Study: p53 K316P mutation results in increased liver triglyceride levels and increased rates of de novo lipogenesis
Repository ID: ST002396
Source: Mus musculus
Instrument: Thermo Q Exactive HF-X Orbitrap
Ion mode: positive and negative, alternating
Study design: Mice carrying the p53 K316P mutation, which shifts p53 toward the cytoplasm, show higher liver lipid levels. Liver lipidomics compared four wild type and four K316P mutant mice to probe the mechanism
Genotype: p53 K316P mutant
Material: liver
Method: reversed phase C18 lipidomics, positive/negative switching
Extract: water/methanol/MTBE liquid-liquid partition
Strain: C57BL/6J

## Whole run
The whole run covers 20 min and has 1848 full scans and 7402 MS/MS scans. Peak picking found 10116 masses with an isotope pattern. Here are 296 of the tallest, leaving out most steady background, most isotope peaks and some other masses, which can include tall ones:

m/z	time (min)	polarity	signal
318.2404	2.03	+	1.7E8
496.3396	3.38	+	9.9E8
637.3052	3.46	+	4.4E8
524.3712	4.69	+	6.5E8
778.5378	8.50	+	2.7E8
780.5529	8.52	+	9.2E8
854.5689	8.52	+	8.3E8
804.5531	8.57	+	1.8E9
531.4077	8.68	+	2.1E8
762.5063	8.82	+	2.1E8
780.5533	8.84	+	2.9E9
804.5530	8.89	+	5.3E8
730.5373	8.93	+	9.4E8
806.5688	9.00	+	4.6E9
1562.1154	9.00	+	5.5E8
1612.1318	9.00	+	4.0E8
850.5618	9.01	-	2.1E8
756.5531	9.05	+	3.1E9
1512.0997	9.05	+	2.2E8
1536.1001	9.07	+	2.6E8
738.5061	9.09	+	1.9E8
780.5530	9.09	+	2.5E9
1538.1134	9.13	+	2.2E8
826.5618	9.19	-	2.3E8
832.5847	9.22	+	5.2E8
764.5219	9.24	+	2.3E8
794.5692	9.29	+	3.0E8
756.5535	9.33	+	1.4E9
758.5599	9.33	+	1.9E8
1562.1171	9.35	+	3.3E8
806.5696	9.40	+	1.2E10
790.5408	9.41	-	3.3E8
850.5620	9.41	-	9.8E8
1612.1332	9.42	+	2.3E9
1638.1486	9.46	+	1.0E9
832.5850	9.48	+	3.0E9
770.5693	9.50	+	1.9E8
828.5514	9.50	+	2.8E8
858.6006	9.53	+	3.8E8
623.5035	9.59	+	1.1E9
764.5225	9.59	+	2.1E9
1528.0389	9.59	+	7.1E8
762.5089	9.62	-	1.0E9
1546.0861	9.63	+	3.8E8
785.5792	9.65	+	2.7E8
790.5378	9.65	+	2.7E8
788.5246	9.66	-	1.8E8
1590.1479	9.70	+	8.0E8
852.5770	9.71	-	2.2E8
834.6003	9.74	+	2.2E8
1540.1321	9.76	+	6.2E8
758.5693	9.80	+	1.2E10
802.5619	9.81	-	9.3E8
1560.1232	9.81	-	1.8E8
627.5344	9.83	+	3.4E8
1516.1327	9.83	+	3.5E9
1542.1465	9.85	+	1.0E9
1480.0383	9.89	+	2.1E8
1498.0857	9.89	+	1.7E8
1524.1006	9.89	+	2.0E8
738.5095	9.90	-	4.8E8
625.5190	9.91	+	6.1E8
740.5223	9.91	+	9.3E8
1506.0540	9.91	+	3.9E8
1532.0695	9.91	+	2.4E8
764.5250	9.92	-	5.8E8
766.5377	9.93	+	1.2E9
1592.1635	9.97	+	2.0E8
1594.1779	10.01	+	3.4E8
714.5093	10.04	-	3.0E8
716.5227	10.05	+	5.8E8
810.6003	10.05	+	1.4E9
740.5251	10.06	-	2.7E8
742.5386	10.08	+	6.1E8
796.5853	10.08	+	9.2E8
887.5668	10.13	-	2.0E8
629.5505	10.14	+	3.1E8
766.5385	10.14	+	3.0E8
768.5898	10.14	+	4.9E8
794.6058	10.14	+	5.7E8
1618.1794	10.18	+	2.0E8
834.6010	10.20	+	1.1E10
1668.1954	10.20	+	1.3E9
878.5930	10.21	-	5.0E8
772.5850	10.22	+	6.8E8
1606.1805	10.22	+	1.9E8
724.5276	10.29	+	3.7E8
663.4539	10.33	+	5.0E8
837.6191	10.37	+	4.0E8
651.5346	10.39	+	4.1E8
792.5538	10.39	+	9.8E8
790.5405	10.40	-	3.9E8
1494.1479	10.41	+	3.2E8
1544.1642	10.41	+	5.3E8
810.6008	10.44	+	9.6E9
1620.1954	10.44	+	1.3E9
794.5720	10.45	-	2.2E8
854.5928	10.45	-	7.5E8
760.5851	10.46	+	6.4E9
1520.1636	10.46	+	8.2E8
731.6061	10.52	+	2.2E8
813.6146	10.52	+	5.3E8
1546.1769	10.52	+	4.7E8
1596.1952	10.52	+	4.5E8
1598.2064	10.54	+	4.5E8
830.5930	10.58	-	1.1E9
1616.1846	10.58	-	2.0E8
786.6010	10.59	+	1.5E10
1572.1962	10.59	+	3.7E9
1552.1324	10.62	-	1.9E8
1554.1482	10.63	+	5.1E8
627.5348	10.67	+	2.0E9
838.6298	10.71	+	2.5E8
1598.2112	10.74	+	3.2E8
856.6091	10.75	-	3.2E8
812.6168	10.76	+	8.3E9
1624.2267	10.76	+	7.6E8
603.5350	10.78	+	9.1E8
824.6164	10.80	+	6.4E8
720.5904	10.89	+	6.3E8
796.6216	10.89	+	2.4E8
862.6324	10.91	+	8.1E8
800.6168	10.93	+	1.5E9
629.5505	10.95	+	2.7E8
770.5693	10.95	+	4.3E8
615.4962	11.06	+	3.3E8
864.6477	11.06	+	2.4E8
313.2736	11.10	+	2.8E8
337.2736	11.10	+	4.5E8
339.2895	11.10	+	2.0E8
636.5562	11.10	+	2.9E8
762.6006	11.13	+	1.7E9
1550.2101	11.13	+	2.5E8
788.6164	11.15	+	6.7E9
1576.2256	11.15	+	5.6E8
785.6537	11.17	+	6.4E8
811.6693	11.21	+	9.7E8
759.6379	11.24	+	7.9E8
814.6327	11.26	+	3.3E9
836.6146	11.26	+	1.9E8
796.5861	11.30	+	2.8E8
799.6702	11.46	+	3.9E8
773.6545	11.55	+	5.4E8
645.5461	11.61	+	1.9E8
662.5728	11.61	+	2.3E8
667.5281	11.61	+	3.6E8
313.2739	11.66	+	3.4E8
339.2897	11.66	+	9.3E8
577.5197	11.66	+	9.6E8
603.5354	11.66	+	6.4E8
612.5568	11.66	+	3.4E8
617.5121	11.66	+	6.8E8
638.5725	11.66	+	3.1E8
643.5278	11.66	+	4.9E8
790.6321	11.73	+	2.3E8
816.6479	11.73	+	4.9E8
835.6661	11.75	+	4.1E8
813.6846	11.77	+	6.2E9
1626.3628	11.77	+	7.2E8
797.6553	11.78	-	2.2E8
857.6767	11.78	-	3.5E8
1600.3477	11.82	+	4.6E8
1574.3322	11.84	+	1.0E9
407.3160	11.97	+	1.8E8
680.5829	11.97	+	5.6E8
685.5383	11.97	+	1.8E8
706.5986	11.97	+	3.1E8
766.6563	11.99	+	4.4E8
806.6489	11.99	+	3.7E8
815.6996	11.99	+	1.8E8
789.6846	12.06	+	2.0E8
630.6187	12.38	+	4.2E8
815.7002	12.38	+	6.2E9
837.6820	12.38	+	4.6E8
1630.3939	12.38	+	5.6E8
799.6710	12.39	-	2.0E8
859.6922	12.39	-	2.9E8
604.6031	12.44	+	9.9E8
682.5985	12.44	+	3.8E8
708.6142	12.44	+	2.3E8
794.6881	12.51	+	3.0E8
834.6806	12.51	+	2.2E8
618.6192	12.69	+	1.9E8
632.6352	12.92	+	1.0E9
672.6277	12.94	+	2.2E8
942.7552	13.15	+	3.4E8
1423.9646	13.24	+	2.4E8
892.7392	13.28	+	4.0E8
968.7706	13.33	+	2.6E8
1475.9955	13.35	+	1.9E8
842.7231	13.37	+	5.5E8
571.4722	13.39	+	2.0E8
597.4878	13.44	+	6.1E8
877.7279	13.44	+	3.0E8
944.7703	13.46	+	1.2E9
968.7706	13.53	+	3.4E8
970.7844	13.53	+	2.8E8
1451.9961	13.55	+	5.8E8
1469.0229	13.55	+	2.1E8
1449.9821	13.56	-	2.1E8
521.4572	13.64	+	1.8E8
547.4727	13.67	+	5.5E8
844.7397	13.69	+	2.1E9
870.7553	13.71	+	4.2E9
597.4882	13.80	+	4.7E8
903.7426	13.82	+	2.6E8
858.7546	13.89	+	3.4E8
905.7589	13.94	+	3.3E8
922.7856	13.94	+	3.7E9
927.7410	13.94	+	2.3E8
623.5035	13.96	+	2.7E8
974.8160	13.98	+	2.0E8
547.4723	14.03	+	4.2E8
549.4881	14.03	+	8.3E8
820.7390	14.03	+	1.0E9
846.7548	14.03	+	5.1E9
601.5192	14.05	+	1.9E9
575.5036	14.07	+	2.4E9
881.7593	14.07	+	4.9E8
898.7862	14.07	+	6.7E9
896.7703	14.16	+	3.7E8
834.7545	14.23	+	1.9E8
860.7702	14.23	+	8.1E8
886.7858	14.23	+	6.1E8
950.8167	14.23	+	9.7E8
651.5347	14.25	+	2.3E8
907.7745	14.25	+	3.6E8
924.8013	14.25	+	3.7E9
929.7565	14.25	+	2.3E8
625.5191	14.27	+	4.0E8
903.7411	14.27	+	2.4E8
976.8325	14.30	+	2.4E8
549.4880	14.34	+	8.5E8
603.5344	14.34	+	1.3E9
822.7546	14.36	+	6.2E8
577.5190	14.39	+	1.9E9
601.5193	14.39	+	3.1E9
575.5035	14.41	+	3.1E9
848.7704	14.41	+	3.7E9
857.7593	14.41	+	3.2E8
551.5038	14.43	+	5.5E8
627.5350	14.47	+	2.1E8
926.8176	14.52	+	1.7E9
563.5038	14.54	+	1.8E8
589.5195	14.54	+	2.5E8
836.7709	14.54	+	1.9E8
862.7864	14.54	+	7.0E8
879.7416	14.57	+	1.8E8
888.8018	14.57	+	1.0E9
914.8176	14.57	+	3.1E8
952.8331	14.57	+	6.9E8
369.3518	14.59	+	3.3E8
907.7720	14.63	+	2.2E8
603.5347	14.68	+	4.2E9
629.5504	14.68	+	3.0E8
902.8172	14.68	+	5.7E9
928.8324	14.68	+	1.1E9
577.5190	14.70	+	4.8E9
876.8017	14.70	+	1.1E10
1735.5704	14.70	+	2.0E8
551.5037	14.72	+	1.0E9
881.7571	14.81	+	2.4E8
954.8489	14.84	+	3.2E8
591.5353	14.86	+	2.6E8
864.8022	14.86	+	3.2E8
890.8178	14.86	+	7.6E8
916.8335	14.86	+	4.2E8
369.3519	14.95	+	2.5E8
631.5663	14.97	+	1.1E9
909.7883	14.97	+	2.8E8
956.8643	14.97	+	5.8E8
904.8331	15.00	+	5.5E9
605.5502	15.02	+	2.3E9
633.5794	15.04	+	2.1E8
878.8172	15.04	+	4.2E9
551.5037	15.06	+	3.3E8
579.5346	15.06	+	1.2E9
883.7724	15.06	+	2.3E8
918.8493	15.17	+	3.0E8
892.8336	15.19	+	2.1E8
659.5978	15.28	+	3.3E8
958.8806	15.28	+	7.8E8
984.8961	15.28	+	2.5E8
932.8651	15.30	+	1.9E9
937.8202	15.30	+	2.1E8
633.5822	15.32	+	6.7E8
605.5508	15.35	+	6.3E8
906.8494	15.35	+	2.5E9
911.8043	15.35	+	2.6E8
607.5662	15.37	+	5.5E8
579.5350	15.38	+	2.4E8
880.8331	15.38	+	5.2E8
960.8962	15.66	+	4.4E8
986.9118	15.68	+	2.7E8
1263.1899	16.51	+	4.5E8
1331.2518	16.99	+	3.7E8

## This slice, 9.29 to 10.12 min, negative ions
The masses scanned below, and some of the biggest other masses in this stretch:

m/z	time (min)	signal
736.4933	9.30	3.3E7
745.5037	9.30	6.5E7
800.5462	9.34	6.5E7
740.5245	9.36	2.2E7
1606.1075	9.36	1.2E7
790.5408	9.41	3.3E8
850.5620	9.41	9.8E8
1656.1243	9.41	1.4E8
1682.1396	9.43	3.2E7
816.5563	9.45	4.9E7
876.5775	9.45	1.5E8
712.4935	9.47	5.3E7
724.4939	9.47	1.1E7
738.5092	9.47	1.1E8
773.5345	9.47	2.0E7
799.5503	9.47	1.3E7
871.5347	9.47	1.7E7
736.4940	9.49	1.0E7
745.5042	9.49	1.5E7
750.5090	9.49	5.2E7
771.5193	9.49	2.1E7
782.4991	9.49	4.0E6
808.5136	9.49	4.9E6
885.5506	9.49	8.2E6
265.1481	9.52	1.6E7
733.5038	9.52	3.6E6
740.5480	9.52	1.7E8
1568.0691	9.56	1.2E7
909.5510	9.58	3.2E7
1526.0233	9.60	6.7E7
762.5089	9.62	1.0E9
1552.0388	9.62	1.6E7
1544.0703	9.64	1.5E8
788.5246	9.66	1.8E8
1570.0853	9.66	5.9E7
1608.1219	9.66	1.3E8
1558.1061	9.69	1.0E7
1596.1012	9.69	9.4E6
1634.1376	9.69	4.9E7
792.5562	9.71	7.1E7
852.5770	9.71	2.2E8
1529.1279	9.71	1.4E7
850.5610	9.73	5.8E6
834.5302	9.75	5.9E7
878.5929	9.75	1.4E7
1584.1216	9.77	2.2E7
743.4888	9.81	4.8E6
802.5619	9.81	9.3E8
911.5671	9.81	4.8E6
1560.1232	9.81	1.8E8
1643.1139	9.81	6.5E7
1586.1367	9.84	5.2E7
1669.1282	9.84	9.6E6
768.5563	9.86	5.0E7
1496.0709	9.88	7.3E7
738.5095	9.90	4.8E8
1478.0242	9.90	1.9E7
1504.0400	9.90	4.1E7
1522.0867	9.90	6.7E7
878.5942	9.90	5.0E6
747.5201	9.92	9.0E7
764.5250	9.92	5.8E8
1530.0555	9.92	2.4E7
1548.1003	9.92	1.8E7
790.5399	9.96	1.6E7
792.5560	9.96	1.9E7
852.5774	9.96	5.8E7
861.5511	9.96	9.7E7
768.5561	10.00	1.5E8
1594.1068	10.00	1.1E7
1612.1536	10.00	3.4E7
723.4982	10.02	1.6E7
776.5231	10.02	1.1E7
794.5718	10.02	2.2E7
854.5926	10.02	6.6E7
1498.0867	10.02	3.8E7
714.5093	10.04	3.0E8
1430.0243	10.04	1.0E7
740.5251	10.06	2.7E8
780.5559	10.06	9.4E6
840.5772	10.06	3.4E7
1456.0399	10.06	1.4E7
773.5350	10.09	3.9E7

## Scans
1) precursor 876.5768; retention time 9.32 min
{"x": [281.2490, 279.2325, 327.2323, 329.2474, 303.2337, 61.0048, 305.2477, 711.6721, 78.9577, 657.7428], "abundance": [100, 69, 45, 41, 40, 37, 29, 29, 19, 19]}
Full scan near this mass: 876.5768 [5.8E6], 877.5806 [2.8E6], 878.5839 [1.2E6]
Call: C49H83NO10P-; most likely C48H82NO8P as [M+HCOO]-. No structure assigned.

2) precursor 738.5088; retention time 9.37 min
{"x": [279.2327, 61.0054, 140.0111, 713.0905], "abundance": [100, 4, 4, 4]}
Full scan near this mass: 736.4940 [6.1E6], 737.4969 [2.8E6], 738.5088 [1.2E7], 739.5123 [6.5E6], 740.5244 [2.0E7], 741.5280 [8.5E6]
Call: Fragments are those of a phosphatidylethanolamine. Mass fits PE 18:2_18:2, C41H74NO8P, as [M-H]-.

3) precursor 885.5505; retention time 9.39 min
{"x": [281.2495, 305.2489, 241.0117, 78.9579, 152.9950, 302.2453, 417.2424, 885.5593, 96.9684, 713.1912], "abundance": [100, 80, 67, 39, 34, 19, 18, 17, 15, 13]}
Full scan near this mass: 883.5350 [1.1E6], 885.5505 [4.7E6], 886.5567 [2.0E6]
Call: The fragments point to phosphatidylinositol: PI 18:1_20:3, C47H83O13P, [M-H]-. Chain lengths come from the fragments; sn-positions and double-bond positions are open.
Annotated peaks: 281.2495: C18H33O2-; 305.2489: C20H33O2-; 417.2424: C21H38O6P-; 885.5593: C47H82O13P- (precursor)

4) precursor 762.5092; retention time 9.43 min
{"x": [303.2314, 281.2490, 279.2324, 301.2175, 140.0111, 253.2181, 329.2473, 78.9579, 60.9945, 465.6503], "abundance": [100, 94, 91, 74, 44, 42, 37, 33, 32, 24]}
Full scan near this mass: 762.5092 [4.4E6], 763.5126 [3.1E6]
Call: Lipid: PE 18:1_20:5 (C43H74NO8P, [M-H]-).
Annotated peaks: 140.0111: C6H4O4-•; 253.2181: C16H29O2-; 281.2490: C18H33O2-; 301.2175: C20H29O2-

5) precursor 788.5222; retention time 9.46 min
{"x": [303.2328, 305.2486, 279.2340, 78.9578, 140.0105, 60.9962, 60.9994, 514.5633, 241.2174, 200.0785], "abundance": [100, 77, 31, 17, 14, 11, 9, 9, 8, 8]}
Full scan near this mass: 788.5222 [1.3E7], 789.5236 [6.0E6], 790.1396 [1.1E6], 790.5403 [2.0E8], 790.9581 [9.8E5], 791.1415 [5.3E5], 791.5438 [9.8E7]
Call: Ion formula C45H75NO8P-; adduct and structure open. A better scan would help confirm this.

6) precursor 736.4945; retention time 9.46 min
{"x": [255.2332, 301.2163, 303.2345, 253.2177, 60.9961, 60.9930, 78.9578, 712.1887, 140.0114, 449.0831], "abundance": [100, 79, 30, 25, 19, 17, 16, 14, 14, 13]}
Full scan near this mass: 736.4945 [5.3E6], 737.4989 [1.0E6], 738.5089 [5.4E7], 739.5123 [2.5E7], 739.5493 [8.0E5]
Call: Lipid: PE 16:1_20:4 (C41H72NO8P, [M-H]-). Chain lengths come from the fragments; sn-positions and double-bond positions are open.
Annotated peaks: 60.9930: CHO3-; 140.0114: C2H7NO4P-; 253.2177: C16H29O2-; 255.2332: C16H31O2-; 303.2345: C20H31O2-

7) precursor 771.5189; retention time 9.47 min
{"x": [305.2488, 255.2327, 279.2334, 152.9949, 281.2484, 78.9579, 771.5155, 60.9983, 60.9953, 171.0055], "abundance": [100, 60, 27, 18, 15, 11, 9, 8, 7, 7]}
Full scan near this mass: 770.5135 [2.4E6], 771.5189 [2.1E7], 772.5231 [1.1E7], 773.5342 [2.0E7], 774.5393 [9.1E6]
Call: [M-H]- of PG 16:0_20:3, C42H77O10P (rule-based lipid annotation). Chain lengths come from the fragments; sn-positions and double-bond positions are open.
Annotated peaks: 279.2334: C18H31O2-; 305.2488: C20H33O2-; 771.5155: C42H76O10P- (precursor)

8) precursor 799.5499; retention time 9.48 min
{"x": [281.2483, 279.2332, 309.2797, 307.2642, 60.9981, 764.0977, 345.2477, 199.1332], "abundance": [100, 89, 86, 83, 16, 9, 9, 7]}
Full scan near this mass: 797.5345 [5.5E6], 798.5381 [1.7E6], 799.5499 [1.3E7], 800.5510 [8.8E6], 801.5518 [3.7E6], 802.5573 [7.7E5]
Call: Ion formula C44H80O10P-; adduct and structure open.

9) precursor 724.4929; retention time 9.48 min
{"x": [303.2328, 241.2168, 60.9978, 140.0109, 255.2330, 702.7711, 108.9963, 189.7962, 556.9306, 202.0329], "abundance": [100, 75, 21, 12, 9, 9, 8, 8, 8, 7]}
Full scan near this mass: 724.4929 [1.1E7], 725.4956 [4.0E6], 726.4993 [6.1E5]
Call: Fragments are those of a phosphatidylethanolamine. Mass fits PE 15:0_20:4, C40H72NO8P, as [M-H]-.
Annotated peaks: 255.2330: C16H31O2-

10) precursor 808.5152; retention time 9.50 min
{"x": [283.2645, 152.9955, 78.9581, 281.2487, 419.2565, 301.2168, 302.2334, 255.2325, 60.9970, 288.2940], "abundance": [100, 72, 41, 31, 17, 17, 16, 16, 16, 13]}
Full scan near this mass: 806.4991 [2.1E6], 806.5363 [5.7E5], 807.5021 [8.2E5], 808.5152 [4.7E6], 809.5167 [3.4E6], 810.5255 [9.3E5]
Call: Ion formula C44H75NO10P-; adduct and structure open. Class: Glycerophospholipids. A better scan would help confirm this.
Annotated peaks: 152.9955: C3H6O5P-; 281.2487: C18H33O2-; 283.2645: C18H35O2-

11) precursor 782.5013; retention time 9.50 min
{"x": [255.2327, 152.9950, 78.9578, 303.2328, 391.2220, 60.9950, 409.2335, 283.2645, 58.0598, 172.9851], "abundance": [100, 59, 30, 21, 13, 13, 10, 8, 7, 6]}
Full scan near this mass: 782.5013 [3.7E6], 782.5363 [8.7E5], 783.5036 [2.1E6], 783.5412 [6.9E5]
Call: Elutes with scan 6, and the two masses fit one molecule, C41H72NO8P, as [M-H]- there and [M+HCOO]- here. The ion is then C42H73NO10P-.

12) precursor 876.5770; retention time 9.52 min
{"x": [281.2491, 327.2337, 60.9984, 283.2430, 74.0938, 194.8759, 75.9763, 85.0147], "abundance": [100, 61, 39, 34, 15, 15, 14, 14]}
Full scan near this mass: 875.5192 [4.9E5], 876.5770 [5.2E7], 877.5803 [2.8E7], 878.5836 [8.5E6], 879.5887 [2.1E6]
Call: C49H83NO10P-; most likely C48H82NO8P as [M+HCOO]-. No structure assigned. Class: Glycerophospholipids.
Annotated peaks: 281.2491: C18H33O2-; 327.2337: C22H31O2-

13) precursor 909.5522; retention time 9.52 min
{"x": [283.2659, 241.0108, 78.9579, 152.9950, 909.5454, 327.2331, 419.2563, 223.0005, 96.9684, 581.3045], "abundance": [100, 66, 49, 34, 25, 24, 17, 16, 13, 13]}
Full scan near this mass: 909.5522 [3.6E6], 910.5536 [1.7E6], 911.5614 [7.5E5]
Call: Tentative: PI 18:0_22:6 (C49H83O13P, [M-H]-). Chain lengths come from the fragments; sn-positions and double-bond positions are open. (phosphatidylinositol).
Annotated peaks: 283.2659: C18H35O2-; 909.5454: C49H82O13P- (precursor)

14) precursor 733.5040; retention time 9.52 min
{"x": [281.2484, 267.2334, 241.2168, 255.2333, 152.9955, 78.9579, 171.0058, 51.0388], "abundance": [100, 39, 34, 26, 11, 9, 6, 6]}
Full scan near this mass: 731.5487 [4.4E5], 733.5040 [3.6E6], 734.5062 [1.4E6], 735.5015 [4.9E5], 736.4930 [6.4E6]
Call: Lipid: PG 33:1 (C39H75O10P, [M-H]-).
Annotated peaks: 152.9955: C3H6O5P-; 255.2333: C16H31O2-; 267.2334: C17H31O2-

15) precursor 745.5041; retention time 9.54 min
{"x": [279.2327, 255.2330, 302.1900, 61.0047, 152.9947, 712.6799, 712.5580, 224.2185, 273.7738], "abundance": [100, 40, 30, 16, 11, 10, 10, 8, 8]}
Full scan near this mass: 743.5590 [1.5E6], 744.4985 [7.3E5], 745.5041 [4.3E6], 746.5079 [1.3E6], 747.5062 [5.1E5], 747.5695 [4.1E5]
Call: Ion formula C40H74O10P-; adduct and structure open.

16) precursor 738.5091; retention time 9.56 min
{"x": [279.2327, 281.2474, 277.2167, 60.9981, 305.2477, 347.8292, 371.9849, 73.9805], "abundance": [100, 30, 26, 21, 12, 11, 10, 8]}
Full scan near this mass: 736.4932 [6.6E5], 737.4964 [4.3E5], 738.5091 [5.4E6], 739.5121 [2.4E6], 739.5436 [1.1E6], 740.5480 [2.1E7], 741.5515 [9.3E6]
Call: Ion formula C41H73NO8P-; adduct and structure open. A better scan would help confirm this.

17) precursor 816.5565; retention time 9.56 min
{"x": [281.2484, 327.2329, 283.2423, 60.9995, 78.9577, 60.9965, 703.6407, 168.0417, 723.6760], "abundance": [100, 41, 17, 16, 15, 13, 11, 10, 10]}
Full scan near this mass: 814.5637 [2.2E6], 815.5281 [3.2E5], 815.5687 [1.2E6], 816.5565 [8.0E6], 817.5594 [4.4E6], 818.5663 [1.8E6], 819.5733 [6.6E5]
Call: Ion formula C47H79NO8P-; adduct and structure open.

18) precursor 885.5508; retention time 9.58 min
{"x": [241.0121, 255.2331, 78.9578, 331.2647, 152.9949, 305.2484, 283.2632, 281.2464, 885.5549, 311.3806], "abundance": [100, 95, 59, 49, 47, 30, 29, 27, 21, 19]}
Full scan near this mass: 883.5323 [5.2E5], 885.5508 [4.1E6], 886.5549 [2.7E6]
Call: Level 3: PI 16:0_22:4 | C47H83O13P | [M-H]-. Chain lengths come from the fragments; sn-positions and double-bond positions are open.
Annotated peaks: 241.0121: C6H10O8P-; 255.2331: C16H31O2-; 331.2647: C22H35O2-; 885.5549: C47H82O13P- (precursor)

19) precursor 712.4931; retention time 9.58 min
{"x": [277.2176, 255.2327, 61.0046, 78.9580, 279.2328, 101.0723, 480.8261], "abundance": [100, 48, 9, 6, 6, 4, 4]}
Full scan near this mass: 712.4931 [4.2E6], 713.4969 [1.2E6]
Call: C39H71NO8P-; most likely C39H72NO8P as [M-H]-. No structure assigned. Class: Glycerophospholipids.
Annotated peaks: 277.2176: C18H29O2-

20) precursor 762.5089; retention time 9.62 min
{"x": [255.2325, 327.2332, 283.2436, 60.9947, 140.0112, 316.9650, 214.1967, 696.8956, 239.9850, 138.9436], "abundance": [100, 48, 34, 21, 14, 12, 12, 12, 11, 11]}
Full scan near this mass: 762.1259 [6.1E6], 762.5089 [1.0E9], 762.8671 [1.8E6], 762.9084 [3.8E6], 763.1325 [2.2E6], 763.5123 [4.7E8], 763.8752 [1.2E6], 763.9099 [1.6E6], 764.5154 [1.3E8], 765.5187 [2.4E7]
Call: [M-H]- of PE 16:0_22:6, C43H74NO8P (rule-based lipid annotation).
Annotated peaks: 138.9436: CO6P-; 140.0112: C6H4O4-•; 283.2436: C21H31-

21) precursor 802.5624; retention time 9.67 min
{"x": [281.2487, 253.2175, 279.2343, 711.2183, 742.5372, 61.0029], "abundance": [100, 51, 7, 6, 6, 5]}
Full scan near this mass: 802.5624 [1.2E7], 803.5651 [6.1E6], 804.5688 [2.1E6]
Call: Fragments are those of a phosphatidylcholine. Mass fits PC 16:1_18:1, C42H80NO8P, as [M+HCOO]-. Double-bond positions are not determined.
Annotated peaks: 253.2175: C16H29O2-; 279.2343: C18H31O2-; 281.2487: C18H33O2-

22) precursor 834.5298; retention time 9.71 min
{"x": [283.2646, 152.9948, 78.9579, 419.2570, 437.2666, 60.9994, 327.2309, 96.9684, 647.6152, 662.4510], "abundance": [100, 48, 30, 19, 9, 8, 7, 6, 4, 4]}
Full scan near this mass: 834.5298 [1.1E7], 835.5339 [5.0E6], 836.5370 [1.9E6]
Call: Ion formula C46H77NO10P-; adduct and structure open. Class: Glycerophospholipids. This ion alone may not settle the call.
Annotated peaks: 283.2646: C18H35O2-; 327.2309: C15H36O5P-; 419.2570: C21H40O6P-

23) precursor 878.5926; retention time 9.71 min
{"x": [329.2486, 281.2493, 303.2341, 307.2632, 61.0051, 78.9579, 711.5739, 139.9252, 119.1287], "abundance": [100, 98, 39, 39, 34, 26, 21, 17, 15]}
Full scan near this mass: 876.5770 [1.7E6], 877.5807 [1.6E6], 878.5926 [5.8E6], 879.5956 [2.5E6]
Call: C49H85NO10P-; most likely C48H84NO8P as [M+HCOO]-. No structure assigned. Class: Glycerophospholipids.
Annotated peaks: 281.2493: C18H33O2-; 303.2341: C20H31O2-; 329.2486: C22H33O2-; 711.5739: C42H80O6P-

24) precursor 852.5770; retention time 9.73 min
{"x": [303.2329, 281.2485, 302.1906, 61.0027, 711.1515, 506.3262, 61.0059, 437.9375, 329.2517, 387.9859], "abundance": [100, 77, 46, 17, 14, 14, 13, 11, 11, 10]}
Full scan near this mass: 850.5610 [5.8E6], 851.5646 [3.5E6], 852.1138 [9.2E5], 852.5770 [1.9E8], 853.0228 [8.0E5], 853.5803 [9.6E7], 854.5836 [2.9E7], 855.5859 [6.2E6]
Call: Ion formula probably C47H83NO10P-. Class: Glycerophospholipids.
Annotated peaks: 281.2485: C18H33O2-; 302.1906: C15H29NO3P-; 303.2329: C20H31O2-; 506.3262: C25H49NO7P-

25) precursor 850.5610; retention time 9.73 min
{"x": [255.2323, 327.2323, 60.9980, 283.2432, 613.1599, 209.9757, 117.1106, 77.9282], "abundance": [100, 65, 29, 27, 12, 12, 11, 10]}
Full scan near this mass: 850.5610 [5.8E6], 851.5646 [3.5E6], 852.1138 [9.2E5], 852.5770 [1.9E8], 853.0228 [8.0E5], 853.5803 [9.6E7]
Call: Ion formula C47H81NO10P-; adduct and structure open. A better scan would help confirm this.

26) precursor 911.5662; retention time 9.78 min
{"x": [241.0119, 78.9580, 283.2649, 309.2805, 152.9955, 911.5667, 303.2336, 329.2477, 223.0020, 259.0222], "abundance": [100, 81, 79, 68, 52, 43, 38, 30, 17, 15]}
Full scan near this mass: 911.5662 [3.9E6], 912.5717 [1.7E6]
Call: PI 40:5, C49H85O13P, [M-H]-; phosphatidylinositol by its class-specific fragments. Only the total of carbons and double bonds is known.
Annotated peaks: 152.9955: C3H6O5P-; 223.0020: C6H8O7P-; 241.0119: C6H10O8P-; 283.2649: C18H35O2-; 303.2336: C20H31O2-; 309.2805: C20H37O2-; 911.5667: C49H84O13P- (precursor)

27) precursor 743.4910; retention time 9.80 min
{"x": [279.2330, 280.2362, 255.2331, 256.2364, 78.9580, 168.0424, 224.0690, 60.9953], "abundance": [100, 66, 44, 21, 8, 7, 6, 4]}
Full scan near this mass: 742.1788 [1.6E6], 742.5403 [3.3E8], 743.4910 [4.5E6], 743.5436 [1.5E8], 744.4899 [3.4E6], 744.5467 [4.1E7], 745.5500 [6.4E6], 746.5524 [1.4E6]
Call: C40H72O10P-; most likely C40H73O10P as [M-H]-. No structure assigned. Class: Glycerophospholipids.
Annotated peaks: 255.2331: C16H31O2-; 279.2330: C18H31O2-

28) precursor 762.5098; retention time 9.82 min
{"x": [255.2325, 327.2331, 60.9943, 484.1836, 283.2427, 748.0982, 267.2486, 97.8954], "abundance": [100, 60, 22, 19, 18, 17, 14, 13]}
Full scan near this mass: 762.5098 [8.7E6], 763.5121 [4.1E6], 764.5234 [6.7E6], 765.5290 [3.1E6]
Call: Ion formula C43H73NO8P-; adduct and structure open. A better scan would help confirm this.

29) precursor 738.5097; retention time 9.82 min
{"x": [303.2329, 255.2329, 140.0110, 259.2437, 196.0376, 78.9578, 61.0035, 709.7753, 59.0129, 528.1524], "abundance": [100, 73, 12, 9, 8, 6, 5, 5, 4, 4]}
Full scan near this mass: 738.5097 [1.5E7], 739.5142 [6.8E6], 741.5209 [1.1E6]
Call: Lipid: PE 16:0_20:4 (C41H74NO8P, [M-H]-).
Annotated peaks: 255.2329: C16H31O2-; 259.2437: C19H31-; 303.2329: C20H31O2-

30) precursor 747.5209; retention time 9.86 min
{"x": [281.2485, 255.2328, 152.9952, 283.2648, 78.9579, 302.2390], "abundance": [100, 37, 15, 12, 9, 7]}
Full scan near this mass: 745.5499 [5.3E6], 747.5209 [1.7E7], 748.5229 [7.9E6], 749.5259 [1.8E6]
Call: The fragments point to phosphatidylglycerol (or its isomer BMP): PG 16:0_18:1, C40H77O10P, [M-H]-.
Annotated peaks: 281.2485: C18H33O2-; 283.2648: C18H35O2-

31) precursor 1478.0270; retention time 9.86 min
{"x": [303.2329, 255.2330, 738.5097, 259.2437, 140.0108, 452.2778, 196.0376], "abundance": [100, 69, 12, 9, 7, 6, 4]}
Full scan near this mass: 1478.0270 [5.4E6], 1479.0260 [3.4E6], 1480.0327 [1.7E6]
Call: Elutes with scan 29, and the two masses fit one molecule, C41H74NO8P, as [M-H]- there and [2M-H]- here. [2M-H]- of PE 36:4, C41H74NO8P. This ion alone may not settle the call.
Annotated peaks: 255.2330: C16H31O2-; 259.2437: C19H31-; 303.2329: C20H31O2-

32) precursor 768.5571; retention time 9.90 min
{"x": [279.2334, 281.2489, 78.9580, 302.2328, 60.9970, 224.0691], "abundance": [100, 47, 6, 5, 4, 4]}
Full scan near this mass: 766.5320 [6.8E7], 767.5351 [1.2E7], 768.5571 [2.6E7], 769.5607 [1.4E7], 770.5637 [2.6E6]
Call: C43H79NO8P-; most likely C43H80NO8P as [M-H]-. No structure assigned. Class: Glycerophospholipids.
Annotated peaks: 279.2334: C18H31O2-; 281.2489: C18H33O2-
Structure candidates for C43H80NO8P [M-H]-, most likely first: PE-NMe2(18:2(9Z,12Z)/18:1(9Z)), CCCCCC=CCC=CCCCCCCCC(=O)OCC(COP(=O)(O)OCCN(C)C)OC(=O)CCCCCCCC=CCCCCCCCC: 0.14; PE-NMe2(18:1(9Z)/18:2(9Z,12Z)), CCCCCC=CCC=CCCCCCCCC(=O)OC(COC(=O)CCCCCCCC=CCCCCCCCC)COP(=O)(O)OCCN(C)C: 0.03; not listed: 0.83

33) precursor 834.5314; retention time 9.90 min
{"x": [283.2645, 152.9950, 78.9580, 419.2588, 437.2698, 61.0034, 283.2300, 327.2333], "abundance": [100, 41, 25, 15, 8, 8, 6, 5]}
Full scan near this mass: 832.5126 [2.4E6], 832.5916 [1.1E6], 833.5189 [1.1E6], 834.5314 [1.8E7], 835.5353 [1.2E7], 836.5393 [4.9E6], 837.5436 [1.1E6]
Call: Ion formula C46H77NO10P-; adduct and structure open. Class: Glycerophospholipids.
Annotated peaks: 283.2300: C17H31O3-; 283.2645: C18H35O2-; 327.2333: C22H31O2-; 419.2588: C21H40O6P-

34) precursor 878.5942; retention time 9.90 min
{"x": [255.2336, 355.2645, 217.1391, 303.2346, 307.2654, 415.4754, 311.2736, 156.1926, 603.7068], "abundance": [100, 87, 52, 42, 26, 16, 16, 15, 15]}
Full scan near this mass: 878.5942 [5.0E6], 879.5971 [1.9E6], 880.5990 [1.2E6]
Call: Ion formula probably C49H85NO10P-.
Annotated peaks: 255.2336: C16H31O2-; 303.2346: C20H31O2-; 307.2654: C20H35O2-

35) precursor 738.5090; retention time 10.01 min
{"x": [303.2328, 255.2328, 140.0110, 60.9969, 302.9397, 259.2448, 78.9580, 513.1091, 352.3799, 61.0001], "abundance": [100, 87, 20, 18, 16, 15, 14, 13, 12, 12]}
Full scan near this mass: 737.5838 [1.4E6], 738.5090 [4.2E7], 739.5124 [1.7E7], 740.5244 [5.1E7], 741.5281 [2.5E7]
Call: Level 3: PE 16:0_20:4 | C41H74NO8P | [M-H]-. Chain lengths come from the fragments; sn-positions and double-bond positions are open.
Annotated peaks: 259.2448: C19H31-

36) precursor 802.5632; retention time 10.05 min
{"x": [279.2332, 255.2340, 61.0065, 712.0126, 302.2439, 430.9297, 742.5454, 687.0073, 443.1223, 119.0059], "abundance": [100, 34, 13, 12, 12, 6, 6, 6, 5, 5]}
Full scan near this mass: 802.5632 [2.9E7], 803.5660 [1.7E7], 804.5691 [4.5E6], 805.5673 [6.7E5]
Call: [M+HCOO]- of PC 16:0_18:2, C42H80NO8P (rule-based lipid annotation). Chain lengths come from the fragments; sn-positions and double-bond positions are open.
Annotated peaks: 255.2340: C16H31O2-; 279.2332: C18H31O2-

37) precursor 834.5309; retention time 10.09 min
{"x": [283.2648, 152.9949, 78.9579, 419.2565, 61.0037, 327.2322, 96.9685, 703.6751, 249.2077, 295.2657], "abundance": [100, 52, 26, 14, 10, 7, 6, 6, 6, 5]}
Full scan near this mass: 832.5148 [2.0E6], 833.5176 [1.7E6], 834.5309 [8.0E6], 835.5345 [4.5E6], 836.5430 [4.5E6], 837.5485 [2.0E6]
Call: Ion formula C46H77NO10P-; adduct and structure open. Class: Glycerophospholipids.
Annotated peaks: 249.2077: C13H29O4-; 283.2648: C18H35O2-; 295.2657: C19H35O2-; 327.2322: C15H36O5P-

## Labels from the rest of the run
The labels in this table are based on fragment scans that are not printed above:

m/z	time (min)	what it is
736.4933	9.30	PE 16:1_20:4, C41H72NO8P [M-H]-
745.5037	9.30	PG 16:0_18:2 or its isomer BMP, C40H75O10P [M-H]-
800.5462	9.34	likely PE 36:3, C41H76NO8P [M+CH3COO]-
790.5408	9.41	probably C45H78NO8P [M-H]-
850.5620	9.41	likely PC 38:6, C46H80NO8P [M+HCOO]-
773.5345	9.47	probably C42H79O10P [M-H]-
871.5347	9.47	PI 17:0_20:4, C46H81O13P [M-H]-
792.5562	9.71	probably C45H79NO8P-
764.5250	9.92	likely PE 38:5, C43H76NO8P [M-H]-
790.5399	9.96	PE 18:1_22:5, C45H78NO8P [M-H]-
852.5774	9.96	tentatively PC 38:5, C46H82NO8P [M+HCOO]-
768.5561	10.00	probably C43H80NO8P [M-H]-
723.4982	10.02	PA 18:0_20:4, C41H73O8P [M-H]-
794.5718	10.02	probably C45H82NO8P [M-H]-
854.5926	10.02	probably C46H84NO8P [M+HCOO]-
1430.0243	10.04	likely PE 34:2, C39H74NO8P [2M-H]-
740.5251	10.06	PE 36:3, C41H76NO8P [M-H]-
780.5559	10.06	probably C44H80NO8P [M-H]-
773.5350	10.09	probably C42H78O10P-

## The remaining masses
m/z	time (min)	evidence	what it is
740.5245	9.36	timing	probably [M-H]- of the molecule that gives 800.5462 (likely PE 36:3)
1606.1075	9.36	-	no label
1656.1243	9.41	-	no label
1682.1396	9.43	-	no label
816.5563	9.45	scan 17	probably C47H79NO8P-
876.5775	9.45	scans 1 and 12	probably C48H82NO8P [M+HCOO]-
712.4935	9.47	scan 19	probably C39H72NO8P [M-H]-
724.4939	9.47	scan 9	PE 15:0_20:4, C40H72NO8P [M-H]-
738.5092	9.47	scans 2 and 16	PE 18:2_18:2, C41H74NO8P [M-H]-
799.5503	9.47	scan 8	probably C44H80O10P-
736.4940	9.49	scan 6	PE 16:1_20:4, C41H72NO8P [M-H]-
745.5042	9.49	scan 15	probably C40H74O10P-
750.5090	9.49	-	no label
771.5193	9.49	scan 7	PG 16:0_20:3 or its isomer BMP, C42H77O10P [M-H]-
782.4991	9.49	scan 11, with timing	probably [M+HCOO]- of the molecule that gives 736.4940 (PE 16:1_20:4)
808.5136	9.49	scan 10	probably C44H75NO10P-
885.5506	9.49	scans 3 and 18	PI 18:1_20:3, C47H83O13P [M-H]-
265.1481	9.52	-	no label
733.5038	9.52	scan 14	PG 33:1 or its isomer BMP, C39H75O10P [M-H]-
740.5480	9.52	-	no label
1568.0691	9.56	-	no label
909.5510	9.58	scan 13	tentatively PI 18:0_22:6 or an isomer, C49H83O13P [M-H]-
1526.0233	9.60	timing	probably [2M-H]- of the molecule that gives 762.5089 (PE 18:1_20:5)
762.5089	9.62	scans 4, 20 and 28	PE 18:1_20:5, C43H74NO8P [M-H]-
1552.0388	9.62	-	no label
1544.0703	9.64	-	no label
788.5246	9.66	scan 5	probably C45H75NO8P-
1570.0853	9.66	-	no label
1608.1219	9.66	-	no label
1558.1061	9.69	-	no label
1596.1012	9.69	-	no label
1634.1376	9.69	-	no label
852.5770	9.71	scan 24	tentatively C47H83NO10P-
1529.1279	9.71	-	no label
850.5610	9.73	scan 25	probably C47H81NO10P-
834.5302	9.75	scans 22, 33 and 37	probably C46H77NO10P-
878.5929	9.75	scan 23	probably C48H84NO8P [M+HCOO]-
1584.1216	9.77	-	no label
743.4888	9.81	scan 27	probably C40H73O10P [M-H]-
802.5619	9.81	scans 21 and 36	PC 16:1_18:1, C42H80NO8P [M+HCOO]-
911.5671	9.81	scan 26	PI 40:5, C49H85O13P [M-H]-
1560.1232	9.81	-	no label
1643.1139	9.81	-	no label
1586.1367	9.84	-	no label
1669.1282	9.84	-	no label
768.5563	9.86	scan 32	probably C43H80NO8P [M-H]-
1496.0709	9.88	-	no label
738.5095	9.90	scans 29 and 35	PE 16:0_20:4, C41H74NO8P [M-H]-
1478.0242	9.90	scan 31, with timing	probably [2M-H]- of the molecule that gives 738.5095 (PE 16:0_20:4)
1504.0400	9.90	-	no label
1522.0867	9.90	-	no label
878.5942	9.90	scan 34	tentatively C49H85NO10P-
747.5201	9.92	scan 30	PG 16:0_18:1 or its isomer BMP, C40H77O10P [M-H]-
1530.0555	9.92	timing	probably [2M-H]- of the molecule that gives 764.5250 (likely PE 38:5)
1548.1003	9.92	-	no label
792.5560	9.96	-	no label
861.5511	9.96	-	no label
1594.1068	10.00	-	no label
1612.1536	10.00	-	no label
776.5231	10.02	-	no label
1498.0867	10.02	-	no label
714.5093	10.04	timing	probably [M-H]- of the molecule that gives 1430.0243 (likely PE 34:2)
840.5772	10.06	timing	probably [M+HCOO]- of the molecule that gives 794.5718 (C45H82NO8P)
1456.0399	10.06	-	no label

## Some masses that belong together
- At 9.34 min, 2 masses probably come from one molecule, likely PE 36:3 (C41H76NO8P): 800.5462 [M+CH3COO]- and 740.5245 [M-H]-.
- At 9.49 min, 2 masses probably come from one molecule, PE 16:1_20:4 (C41H72NO8P): 736.4940 [M-H]- and 782.4991 [M+HCOO]-.
- At 9.62 min, 2 masses probably come from one molecule, PE 18:1_20:5 (C43H74NO8P): 762.5089 [M-H]- and 1526.0233 [2M-H]-.
- At 9.90 min, 2 masses probably come from one molecule, PE 16:0_20:4 (C41H74NO8P): 738.5095 [M-H]- and 1478.0242 [2M-H]-.
- At 9.92 min, 2 masses probably come from one molecule, likely PE 38:5 (C43H76NO8P): 764.5250 [M-H]- and 1530.0555 [2M-H]-.
- At 10.02 min, 2 masses probably come from one molecule, C45H82NO8P: 794.5718 [M-H]- and 840.5772 [M+HCOO]-.
- At 10.04 min, 2 masses probably come from one molecule, likely PE 34:2 (C39H74NO8P): 1430.0243 [2M-H]- and 714.5093 [M-H]-.